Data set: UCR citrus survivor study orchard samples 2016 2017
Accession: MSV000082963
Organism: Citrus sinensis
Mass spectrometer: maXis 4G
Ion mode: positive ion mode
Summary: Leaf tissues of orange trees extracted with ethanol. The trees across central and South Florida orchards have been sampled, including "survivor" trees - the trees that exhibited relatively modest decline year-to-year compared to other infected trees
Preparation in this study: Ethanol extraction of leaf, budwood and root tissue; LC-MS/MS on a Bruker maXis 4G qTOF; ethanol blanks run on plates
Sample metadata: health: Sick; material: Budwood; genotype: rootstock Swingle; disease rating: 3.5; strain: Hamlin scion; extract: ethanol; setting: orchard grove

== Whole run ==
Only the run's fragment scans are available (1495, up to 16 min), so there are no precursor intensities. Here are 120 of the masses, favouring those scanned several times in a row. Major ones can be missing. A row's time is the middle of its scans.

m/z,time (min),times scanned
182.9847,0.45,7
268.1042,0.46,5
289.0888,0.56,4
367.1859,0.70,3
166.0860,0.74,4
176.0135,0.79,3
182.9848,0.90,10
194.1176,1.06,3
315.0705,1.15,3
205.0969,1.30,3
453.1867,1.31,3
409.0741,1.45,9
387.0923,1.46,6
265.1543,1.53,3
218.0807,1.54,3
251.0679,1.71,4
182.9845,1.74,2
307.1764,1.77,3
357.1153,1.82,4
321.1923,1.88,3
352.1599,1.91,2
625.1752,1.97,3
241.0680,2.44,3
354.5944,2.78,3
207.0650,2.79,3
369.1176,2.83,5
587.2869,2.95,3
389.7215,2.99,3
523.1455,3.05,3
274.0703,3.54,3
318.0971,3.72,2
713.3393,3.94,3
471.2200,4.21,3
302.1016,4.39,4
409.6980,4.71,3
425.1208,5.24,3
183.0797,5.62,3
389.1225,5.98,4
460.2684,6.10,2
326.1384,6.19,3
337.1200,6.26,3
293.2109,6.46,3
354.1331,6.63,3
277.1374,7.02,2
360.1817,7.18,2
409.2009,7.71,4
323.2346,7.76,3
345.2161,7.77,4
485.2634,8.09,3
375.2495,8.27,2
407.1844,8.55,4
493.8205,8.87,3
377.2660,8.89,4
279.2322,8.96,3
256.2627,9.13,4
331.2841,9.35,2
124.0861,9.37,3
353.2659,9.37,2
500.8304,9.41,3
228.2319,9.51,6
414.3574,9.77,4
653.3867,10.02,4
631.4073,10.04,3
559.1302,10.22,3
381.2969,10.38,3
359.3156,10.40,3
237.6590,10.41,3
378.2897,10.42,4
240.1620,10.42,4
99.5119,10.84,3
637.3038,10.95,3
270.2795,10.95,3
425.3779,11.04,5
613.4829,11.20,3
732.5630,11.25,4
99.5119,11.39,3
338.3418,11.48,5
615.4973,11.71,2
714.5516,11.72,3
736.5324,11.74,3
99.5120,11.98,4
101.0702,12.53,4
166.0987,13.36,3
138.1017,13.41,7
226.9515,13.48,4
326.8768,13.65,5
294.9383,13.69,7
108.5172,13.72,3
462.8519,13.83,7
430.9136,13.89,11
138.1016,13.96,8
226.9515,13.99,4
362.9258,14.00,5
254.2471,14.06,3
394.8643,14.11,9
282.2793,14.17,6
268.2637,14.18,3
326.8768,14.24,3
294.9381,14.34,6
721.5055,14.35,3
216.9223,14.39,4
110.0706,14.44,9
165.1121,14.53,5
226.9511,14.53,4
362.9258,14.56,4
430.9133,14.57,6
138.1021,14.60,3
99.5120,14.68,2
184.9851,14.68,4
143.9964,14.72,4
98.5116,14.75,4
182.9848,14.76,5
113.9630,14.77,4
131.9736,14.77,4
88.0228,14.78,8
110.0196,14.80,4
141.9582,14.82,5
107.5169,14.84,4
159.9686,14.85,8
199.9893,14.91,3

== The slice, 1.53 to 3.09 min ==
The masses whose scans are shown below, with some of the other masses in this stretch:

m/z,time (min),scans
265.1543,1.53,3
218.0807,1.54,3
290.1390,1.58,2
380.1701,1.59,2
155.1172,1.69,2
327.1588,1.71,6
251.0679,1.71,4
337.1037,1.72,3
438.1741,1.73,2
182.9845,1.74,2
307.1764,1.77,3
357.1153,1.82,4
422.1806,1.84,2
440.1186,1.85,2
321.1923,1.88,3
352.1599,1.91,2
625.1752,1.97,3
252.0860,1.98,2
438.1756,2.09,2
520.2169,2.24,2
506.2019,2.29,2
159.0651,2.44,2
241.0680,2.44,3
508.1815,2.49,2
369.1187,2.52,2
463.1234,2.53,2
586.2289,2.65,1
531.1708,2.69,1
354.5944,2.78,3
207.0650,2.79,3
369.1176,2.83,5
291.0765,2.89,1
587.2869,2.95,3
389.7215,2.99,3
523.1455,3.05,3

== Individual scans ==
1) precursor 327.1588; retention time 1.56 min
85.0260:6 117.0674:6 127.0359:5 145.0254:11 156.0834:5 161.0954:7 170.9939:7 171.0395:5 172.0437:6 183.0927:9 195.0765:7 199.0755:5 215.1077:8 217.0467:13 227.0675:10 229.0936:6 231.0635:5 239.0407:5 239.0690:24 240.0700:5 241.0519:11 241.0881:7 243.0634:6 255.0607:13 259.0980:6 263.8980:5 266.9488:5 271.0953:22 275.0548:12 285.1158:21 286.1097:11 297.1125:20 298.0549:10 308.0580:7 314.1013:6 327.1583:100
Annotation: Precursor loses C4H8 to 271.0953, C5H8 to 259.0980. Fragments: 271.0953 C16H15O4+, 239.0690 C15H11O3+. Ion C20H23O4+, likely [M+H]+ of C20H22O4; structure open.

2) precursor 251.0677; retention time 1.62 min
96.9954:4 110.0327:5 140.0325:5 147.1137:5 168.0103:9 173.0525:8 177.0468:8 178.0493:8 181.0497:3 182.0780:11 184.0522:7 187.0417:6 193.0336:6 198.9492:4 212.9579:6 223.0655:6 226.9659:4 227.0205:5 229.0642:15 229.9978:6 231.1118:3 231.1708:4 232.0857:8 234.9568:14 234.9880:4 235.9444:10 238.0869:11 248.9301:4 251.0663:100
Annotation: The ion is C14H12NaO3+. This ion alone may not settle the call.

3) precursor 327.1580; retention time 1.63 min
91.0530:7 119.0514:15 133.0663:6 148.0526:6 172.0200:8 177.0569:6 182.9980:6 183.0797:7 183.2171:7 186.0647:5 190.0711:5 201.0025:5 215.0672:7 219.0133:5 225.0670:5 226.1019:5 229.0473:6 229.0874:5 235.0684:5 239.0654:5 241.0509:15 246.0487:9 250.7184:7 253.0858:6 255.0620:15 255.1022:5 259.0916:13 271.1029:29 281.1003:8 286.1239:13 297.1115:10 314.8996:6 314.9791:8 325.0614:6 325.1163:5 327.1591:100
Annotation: Ion formula probably C20H23O4+.

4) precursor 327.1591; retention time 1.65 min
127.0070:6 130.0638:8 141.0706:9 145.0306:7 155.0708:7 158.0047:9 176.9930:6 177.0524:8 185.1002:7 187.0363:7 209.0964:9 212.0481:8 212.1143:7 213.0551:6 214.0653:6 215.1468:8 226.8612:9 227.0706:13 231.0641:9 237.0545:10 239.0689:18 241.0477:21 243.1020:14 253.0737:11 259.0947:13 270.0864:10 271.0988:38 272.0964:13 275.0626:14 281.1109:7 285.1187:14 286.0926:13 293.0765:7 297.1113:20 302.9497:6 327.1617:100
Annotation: Precursor loses C5H8 to 259.0947. Fragment formulas: 297.1113 C18H17O4+, 241.0477 C14H9O4+, 239.0689 C15H11O3+. The ion is C20H23O4+.

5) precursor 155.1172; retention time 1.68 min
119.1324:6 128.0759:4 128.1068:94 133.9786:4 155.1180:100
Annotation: Precursor loses HCN to 128.1068. Ion formula probably C8H15N2O+. (p = 0.60).
Ranked candidates for C8H14N2O [M+H]+: 0.11 2-methyl-2-morpholin-4-ylpropanenitrile, CC(C)(C#N)N1CCOCC1; 0.89 not listed

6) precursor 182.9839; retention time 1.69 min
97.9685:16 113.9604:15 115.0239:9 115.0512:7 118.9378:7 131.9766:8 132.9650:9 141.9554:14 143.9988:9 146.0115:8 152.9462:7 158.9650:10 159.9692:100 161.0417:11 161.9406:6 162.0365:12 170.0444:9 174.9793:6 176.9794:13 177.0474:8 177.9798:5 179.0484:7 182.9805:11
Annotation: Reads as inorganic or metal-containing ion. This scan alone may not settle the call. (p = 0.77)

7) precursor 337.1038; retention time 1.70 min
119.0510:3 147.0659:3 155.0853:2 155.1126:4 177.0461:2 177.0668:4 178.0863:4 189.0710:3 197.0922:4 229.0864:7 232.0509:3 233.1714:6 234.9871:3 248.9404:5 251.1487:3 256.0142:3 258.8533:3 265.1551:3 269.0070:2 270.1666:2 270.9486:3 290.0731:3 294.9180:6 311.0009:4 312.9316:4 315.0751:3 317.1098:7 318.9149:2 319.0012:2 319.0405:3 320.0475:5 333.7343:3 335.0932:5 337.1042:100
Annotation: Ion formula probably C18H18NaO5+. This scan alone may not settle the call.

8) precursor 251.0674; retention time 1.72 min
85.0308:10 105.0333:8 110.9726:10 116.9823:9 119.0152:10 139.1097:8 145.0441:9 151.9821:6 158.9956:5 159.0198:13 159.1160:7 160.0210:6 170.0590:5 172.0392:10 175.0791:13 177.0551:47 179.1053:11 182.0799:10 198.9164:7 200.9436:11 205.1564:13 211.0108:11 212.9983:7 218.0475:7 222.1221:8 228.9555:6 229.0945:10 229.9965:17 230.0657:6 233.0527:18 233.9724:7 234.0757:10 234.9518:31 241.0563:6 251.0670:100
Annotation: The ion is C14H12NaO3+. This ion alone may not settle the call.

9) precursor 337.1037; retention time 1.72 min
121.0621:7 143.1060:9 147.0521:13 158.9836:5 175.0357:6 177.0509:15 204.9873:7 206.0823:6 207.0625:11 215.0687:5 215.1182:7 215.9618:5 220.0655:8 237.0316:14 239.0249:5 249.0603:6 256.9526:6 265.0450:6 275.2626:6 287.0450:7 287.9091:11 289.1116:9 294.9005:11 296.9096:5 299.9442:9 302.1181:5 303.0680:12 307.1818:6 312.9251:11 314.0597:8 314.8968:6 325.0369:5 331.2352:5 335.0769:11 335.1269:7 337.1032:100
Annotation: Ion formula probably C18H18NaO5+. This scan alone may not settle the call.

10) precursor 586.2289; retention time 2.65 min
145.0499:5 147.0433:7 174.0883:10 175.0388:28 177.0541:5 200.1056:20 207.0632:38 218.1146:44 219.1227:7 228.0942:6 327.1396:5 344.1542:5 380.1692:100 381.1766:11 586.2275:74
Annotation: Ranked ion formulas (unconfirmed): C30H36NO11+, score 0.38.

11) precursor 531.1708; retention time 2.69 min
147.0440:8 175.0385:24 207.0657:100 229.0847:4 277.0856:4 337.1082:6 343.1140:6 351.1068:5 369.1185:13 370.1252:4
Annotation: Precursor loses C6H10O5 to 369.1185, C12H20O10 to 207.0657. Ion C23H31O14+, likely [M+H]+ of C23H30O14; structure open. (p = 0.81)

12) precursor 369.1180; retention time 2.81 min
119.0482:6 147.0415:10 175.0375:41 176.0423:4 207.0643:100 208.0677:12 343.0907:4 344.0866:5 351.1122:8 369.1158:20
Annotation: Precursor loses C6H10O5 to 207.0643. Ion C17H21O9+, likely [M+H]+ of C17H20O9; structure open. This scan alone may not settle the call. (p = 0.79)

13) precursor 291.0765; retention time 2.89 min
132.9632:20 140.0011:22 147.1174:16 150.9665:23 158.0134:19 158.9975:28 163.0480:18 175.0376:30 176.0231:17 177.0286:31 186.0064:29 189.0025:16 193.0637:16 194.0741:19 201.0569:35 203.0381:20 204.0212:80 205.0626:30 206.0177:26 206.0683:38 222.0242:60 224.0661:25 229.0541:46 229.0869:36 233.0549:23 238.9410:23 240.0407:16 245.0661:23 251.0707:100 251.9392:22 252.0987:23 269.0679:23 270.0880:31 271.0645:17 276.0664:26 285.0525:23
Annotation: By mass alone: 147.1174 C11H15+.

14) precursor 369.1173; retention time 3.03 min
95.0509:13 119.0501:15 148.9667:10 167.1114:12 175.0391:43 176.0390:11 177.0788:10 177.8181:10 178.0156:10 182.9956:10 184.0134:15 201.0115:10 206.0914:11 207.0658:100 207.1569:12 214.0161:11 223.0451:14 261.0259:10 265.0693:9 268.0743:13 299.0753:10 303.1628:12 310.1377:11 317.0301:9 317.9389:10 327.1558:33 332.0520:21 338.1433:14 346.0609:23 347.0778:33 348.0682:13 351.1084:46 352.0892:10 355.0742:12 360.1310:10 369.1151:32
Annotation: Precursor loses H2O to 351.1084, C6H10O5 to 207.0658. Ion formula probably C17H21O9+. May be an in-source fragment. Some main peaks are unassigned, so the spectrum may be mixed.

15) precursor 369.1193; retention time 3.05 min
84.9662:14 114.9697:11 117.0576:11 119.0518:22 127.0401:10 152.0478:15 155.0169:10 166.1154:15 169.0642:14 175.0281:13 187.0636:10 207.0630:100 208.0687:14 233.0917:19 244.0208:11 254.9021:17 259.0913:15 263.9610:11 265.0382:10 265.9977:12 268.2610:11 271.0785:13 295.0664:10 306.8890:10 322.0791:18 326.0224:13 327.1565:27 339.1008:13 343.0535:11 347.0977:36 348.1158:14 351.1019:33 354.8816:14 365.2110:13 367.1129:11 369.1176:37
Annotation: The ion is C17H21O9+. This scan alone may not settle the call. Some main peaks are unassigned, so the spectrum may be mixed.

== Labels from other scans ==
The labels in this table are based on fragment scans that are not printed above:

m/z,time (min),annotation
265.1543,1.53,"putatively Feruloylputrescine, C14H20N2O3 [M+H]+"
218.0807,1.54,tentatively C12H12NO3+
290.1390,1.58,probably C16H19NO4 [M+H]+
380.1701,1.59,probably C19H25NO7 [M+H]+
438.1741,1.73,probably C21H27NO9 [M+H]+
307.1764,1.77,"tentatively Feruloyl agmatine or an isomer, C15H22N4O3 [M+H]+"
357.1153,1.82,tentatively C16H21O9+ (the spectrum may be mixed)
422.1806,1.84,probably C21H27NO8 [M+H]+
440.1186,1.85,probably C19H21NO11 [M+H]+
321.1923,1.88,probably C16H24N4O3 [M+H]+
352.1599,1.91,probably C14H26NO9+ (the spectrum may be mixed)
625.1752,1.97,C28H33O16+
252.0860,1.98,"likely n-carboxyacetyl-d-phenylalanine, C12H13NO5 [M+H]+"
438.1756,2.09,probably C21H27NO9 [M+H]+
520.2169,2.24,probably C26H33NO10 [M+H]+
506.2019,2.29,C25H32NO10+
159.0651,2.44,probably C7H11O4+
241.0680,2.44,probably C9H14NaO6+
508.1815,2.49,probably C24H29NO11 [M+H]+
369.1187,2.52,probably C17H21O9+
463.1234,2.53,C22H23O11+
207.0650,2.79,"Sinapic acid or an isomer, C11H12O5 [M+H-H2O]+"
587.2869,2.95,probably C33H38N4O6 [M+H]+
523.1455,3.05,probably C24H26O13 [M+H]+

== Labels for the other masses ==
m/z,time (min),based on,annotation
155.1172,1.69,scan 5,tentatively C8H15N2O+
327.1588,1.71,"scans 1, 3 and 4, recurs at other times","probably C20H22O4 [M+H]+ (perhaps background, or a peak's tail)"
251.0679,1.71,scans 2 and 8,probably C14H12NaO3+
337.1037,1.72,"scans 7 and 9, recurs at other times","tentatively C18H18NaO5+ (perhaps background, or a peak's tail)"
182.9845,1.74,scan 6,probably an inorganic or metal-containing ion
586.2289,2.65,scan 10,unknown
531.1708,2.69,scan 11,probably C23H30O14 [M+H]+
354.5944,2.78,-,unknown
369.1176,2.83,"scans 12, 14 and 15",probably C17H20O9 [M+H]+
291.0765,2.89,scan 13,unknown
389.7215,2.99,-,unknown